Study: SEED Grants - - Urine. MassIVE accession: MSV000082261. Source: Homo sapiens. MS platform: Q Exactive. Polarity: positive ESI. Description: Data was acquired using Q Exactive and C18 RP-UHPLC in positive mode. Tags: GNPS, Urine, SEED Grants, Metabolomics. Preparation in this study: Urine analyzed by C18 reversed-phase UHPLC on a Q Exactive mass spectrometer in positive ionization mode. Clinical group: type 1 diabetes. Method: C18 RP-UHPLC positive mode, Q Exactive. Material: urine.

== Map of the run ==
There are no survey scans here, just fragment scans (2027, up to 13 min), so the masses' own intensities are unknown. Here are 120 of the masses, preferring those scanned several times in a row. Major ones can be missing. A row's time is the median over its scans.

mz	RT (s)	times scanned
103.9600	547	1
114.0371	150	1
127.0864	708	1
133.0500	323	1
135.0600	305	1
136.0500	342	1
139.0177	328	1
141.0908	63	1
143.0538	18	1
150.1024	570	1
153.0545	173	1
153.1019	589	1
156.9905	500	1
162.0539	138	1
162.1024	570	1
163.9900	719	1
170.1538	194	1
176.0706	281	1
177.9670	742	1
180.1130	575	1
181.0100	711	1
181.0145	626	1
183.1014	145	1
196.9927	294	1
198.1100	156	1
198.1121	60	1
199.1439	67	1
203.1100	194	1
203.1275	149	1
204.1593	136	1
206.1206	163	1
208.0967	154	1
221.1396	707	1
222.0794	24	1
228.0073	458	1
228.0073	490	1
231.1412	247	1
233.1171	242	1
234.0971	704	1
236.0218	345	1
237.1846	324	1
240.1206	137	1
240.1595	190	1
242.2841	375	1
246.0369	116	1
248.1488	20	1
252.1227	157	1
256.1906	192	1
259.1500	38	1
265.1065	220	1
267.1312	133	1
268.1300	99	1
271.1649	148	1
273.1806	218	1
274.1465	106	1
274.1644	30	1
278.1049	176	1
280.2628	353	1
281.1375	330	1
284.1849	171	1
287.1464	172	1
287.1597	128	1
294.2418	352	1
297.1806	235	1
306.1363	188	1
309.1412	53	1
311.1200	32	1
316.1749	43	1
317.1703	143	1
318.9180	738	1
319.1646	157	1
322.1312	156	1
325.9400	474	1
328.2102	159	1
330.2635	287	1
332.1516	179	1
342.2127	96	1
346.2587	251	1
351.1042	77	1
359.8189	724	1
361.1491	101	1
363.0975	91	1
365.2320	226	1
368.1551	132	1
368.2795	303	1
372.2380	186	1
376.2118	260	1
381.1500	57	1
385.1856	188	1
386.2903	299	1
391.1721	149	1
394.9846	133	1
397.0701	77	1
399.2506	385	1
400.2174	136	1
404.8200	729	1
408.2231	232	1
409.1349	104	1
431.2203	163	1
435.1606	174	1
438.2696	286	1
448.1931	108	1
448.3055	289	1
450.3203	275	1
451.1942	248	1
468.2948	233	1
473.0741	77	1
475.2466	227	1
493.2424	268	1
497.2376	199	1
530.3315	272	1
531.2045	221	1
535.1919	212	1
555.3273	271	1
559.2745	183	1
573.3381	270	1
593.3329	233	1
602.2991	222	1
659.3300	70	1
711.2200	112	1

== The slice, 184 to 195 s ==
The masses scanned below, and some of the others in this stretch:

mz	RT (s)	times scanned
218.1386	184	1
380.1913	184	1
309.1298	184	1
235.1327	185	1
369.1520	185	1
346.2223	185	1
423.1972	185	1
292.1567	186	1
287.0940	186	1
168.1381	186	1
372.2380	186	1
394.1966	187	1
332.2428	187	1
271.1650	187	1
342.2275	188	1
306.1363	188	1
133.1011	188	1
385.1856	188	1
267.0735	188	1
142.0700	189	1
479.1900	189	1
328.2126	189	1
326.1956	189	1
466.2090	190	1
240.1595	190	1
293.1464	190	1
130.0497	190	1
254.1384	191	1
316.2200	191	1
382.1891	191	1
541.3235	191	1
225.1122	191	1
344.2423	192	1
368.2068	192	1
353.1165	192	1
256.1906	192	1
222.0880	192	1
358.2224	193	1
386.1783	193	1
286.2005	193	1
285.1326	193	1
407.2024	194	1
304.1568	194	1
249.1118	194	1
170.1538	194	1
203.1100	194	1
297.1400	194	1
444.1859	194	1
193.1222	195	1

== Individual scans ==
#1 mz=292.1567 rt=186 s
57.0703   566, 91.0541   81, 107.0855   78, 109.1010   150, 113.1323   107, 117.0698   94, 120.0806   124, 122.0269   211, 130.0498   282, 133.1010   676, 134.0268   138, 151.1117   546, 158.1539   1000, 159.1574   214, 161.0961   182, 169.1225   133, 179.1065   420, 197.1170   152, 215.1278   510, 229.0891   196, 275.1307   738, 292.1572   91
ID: Best ion formula, uncertain: C13H26NO4S+. Confidence 0.81.

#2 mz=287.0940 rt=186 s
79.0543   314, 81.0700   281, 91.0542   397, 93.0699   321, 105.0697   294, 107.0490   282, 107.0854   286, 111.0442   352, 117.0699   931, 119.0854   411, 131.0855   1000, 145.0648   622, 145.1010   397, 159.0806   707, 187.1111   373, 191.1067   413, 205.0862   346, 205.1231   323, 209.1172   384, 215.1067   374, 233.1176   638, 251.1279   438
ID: Best ion formula, uncertain: C13H19O5S+. Confidence 0.57.

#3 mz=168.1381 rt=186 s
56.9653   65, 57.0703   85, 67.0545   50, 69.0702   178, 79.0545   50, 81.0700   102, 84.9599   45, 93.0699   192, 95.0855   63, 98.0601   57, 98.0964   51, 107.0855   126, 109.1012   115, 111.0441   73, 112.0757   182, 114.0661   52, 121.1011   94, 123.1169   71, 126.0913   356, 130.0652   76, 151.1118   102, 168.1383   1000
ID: Composition C10H18NO+; not identified further. Confidence 1.00.

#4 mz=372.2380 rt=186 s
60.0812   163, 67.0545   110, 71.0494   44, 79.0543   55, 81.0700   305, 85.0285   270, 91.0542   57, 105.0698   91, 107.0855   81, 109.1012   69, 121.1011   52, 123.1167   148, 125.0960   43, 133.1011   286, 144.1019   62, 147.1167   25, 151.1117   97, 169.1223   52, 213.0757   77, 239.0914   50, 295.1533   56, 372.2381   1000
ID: Lipid: CAR 12:2;O2 (C19H33NO6, [M+H]+).

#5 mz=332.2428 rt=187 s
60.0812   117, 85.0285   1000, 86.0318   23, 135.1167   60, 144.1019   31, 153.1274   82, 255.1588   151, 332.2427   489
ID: acylcarnitine; CAR 10:0;O; C17H33NO5; [M+H]+. The places of the oxygens and of any double bond are not determined.

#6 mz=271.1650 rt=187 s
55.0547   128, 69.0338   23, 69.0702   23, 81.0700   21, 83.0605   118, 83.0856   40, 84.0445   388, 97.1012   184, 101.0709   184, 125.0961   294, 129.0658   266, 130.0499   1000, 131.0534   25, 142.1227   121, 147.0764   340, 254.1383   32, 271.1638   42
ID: Composition C13H23N2O4+; not identified further. Confidence 1.00.

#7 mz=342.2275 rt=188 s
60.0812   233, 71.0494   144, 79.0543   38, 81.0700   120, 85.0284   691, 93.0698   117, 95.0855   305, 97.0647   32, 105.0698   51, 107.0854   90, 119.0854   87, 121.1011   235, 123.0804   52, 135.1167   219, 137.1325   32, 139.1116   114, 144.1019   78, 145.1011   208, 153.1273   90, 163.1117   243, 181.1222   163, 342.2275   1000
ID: Lipid: CAR 11:2;O (C18H31NO5, [M+H]+). The places of the oxygens and of any double bond are not determined.

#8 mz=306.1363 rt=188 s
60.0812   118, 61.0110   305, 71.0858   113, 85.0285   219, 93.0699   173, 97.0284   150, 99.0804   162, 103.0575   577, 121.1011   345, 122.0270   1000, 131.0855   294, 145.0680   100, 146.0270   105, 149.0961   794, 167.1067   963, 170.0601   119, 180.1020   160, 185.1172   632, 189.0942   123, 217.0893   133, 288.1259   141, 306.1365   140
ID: Ion C13H24NO5S+, likely [M+H]+ of C13H23NO5S; structure open. Confidence 0.87.

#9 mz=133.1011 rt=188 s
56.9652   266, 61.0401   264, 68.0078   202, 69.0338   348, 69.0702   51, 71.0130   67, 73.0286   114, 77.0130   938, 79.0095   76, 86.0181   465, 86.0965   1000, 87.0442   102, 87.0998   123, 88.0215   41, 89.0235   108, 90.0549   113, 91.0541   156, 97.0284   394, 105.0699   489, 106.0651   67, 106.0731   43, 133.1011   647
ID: Losses from the precursor: C2H4 to 105.0699, C3H6 to 91.0541. Low-mass fragments fit 105.0699 C8H9+, 91.0541 C7H7+, 69.0702 C5H9+. Commonly read as 91.0541 (benzyl or tropylium), though other structures fit.

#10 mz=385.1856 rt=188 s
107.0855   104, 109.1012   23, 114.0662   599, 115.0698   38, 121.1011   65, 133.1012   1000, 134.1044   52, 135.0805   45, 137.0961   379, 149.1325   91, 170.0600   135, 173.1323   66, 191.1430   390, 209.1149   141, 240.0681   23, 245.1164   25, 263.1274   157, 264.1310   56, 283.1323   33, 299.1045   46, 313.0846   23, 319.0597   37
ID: Ion C19H29O8+, likely [M+H]+ of C19H28O8; structure open. Confidence 0.90.
Ranked candidates for C19H28O8 [M+H]+: CC1=CC(=O)CC(C)(C)C1C=CC(C)OC1OC(C(=O)O)C(O)C(O)C1O (in silico): 0.13; other: 0.87

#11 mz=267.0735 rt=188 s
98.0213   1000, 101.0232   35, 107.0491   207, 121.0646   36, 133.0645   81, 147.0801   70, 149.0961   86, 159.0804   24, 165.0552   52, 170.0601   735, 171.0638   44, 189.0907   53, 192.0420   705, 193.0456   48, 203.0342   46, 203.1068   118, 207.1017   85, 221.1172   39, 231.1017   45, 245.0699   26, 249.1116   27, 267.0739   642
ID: Ion C13H12N2NaO3+, likely [M+Na]+ of C13H12N2O3; structure open. Confidence 0.96.
Ranked candidates for C13H12N2O3 [M+Na]+: Indolyl-3-acryloylglycine, O=C(O)CNC(=O)C=Cc1c[nH]c2ccccc12: 0.18; 2-[3-(1H-indol-2-yl)prop-2-enoylamino]acetic acid, O=C(O)CNC(=O)C=Cc1cc2ccccc2[nH]1: 0.18; other: 0.64

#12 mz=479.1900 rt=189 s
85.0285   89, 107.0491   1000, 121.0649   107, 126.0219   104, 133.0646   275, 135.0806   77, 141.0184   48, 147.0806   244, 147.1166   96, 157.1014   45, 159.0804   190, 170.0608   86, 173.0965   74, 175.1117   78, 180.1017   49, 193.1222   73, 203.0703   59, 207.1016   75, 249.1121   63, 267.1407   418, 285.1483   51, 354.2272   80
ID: Ion C24H31O10+, likely [M+H]+ of C24H30O10; structure open. Confidence 0.91.
Ranked candidates for C24H30O10 [M+H]+: Enterodiol glucuronide, O=C(O)C1OC(Oc2cccc(CC(CO)C(CO)Cc3cccc(O)c3)c2)C(O)C(O)C1O: 0.11; other: 0.89

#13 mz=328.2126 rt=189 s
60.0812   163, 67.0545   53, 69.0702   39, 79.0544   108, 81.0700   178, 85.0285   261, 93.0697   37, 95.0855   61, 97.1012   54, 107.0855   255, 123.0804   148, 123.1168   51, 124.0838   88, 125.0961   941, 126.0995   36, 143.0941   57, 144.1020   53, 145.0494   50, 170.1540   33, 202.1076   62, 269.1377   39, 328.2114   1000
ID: Composition C17H30NO5+; not identified further. Confidence 0.98.

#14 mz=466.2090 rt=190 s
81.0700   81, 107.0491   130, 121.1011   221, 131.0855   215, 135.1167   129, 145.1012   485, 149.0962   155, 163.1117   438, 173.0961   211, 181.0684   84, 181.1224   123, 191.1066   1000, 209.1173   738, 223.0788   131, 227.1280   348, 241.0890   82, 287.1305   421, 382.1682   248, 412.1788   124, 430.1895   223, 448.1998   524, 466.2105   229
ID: Losses from the precursor: H2O to 448.1998, 2 H2O to 430.1895, 3 H2O to 412.1788. Low-mass fragments fit 163.1117 C11H15O+, 149.0962 C10H13O+, 145.1012 C11H13+, 131.0855 C10H11+, 121.1011 C9H13+. Candidate ion formulas, none certain: C22H33N3O6P+, score 0.79. The first would be C22H32N3O6P as [M+H]+.

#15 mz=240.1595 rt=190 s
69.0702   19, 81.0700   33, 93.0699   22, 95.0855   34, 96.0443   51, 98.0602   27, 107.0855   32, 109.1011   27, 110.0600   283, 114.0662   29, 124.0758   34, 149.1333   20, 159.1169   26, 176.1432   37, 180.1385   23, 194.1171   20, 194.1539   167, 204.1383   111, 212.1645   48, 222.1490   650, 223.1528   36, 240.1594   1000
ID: Ion C13H22NO3+, likely [M+H]+ of C13H21NO3; structure open. Confidence 0.86.

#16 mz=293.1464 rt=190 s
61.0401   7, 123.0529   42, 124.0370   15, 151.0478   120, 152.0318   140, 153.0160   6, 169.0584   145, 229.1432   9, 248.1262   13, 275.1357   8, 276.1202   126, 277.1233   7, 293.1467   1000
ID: Losses from the precursor: NH3 to 276.1202. A weak lead: FA 8:1 amide of glutamine, C13H22N2O4, [M+Na]+. Confidence 0.57.

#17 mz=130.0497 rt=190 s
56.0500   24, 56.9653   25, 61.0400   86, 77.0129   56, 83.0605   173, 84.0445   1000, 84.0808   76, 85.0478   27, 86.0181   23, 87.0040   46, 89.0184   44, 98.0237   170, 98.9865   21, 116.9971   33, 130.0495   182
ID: Composition C5H8NO3+; not identified further. Confidence 1.00.

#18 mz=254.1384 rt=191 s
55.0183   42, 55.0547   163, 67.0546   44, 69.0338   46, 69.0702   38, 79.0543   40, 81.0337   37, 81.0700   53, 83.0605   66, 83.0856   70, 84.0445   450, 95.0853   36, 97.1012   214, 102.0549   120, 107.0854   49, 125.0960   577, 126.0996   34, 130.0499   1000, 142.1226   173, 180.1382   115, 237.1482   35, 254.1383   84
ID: Composition C13H20NO4+; not identified further. Confidence 0.99. Class: Carboxylic acids and derivatives.

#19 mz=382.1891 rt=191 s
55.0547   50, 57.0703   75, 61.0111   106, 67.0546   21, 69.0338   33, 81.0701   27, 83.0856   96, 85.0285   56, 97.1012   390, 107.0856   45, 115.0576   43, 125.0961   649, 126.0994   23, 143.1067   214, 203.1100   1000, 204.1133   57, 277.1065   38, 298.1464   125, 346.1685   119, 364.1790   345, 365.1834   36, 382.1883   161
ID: Best ion formula, uncertain: C16H32NO7S+. Confidence 0.51.

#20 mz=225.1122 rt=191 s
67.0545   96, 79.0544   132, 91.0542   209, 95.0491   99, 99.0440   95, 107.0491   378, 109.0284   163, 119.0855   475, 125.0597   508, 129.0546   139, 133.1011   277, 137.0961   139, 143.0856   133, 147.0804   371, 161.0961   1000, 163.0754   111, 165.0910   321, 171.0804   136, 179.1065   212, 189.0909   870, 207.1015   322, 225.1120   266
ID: Composition C12H17O4+; not identified further. Confidence 1.00.

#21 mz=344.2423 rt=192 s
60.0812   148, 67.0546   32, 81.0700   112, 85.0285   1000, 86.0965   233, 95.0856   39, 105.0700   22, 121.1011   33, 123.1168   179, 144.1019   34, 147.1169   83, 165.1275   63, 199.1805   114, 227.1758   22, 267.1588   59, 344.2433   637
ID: [M+H]+ of CAR 11:1;O, C18H33NO5 (rule-based lipid annotation).

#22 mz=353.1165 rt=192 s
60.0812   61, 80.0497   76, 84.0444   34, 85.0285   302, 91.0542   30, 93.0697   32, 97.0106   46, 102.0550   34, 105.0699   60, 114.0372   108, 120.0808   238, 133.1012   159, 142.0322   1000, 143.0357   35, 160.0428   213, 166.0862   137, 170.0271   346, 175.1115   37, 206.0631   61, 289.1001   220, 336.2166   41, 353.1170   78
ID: Composition C16H21N2O5S+; not identified further. Confidence 0.95.
Ranked candidates for C16H22N2O6S [M+H-H2O]+: O=C(O)CCC(O)NC(CS)C(=O)NC(Cc1ccccc1)C(=O)O (in silico): 0.13; other: 0.87

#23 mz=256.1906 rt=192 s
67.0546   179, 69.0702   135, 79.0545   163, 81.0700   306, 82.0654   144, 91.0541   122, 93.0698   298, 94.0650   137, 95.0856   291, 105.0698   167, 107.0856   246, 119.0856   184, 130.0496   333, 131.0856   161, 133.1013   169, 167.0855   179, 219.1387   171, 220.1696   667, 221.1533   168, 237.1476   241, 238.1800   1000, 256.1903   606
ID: Composition C14H26NO3+; not identified further. Confidence 1.00.

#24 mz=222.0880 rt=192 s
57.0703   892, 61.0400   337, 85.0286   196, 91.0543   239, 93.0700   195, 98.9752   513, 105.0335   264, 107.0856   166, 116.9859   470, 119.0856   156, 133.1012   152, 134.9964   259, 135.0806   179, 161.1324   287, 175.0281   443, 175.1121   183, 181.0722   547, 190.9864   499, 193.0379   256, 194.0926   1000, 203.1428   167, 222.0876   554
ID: Losses from the precursor: CO to 194.0926. Low-mass fragments fit 107.0856 C8H11+, 93.0700 C7H9+, 91.0543 C7H7+, 85.0286 C4H5O2+, 57.0703 C4H9+. Commonly read as 91.0543 (benzyl or tropylium), though other structures fit.

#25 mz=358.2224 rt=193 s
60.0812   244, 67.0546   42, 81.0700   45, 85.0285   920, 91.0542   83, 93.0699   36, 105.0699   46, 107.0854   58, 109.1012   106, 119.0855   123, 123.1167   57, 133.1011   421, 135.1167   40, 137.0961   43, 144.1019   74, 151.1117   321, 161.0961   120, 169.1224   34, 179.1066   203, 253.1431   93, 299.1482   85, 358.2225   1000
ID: CAR 11:2;O2, C18H31NO6, [M+H]+; acylcarnitine by its class-specific fragments. Only the carbons, unsaturation and extra oxygens of the chain are known.

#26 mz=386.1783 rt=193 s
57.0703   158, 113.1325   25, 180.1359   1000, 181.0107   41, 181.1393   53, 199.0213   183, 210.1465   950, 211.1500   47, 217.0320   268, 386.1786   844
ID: Ion C16H29NNaO8+, likely [M+Na]+ of C16H29NO8; structure open. Confidence 0.99.

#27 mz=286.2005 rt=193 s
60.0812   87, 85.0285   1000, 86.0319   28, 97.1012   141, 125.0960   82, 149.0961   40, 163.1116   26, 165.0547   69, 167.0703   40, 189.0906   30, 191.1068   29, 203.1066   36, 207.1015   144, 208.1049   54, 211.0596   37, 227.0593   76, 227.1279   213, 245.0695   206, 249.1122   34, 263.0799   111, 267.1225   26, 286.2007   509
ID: [M+H]+ of CAR 8:1, C15H27NO4 (rule-based lipid annotation). Double-bond position and branching are not determined.

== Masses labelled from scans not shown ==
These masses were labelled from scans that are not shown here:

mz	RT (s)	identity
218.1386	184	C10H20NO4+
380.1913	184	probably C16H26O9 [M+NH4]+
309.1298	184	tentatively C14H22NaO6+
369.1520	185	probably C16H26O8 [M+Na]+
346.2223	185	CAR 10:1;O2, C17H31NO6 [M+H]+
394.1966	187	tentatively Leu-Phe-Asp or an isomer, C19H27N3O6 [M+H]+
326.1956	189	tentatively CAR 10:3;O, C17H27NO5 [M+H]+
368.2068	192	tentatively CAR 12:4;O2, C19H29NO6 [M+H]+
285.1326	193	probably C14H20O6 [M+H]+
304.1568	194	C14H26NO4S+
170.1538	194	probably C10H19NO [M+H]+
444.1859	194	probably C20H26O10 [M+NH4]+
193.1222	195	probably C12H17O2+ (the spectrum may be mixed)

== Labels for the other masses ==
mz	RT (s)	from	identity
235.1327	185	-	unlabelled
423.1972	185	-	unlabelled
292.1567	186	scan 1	tentatively C13H26NO4S+
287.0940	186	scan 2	tentatively C13H19O5S+
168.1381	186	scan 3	C10H18NO+
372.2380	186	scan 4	CAR 12:2;O2, C19H33NO6 [M+H]+
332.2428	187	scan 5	CAR 10:0;O, C17H33NO5 [M+H]+
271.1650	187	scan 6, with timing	probably [M+H]+ of the molecule that gives 293.1464 (tentatively FA 8:1 amide of glutamine)
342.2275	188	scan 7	CAR 11:2;O, C18H31NO5 [M+H]+
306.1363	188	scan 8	probably C13H23NO5S [M+H]+
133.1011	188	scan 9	unlabelled
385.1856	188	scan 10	probably C19H28O8 [M+H]+
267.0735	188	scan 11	probably C13H12N2O3 [M+Na]+
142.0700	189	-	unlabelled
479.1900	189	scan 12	probably C24H30O10 [M+H]+
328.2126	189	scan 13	C17H30NO5+
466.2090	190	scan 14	unlabelled
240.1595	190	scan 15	probably C13H21NO3 [M+H]+
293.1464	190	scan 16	tentatively FA 8:1 amide of glutamine, C13H22N2O4 [M+Na]+
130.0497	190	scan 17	C5H8NO3+
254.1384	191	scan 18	C13H20NO4+
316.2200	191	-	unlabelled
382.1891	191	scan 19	tentatively C16H32NO7S+
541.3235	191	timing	probably [2M+H]+ of the molecule that gives 293.1464 (tentatively FA 8:1 amide of glutamine)
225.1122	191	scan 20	C12H17O4+
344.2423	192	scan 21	CAR 11:1;O, C18H33NO5 [M+H]+
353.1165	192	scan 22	C16H21N2O5S+
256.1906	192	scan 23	C14H26NO3+
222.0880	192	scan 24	unlabelled
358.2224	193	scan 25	CAR 11:2;O2, C18H31NO6 [M+H]+
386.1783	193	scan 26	probably C16H29NO8 [M+Na]+
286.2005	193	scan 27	CAR 8:1, C15H27NO4 [M+H]+
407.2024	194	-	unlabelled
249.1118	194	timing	probably [M+H-2H2O]+ of the molecule that gives 285.1326 (C14H20O6)
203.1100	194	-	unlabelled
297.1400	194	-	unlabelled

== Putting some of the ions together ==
- At 190 s, 3 masses probably come from one molecule, tentatively FA 8:1 amide of glutamine (C13H22N2O4): 293.1464 [M+Na]+, 271.1650 [M+H]+ and 541.3235 [2M+H]+.
- At 193 s, 2 masses probably come from one molecule, C14H20O6: 285.1326 [M+H]+ and 249.1118 [M+H-2H2O]+.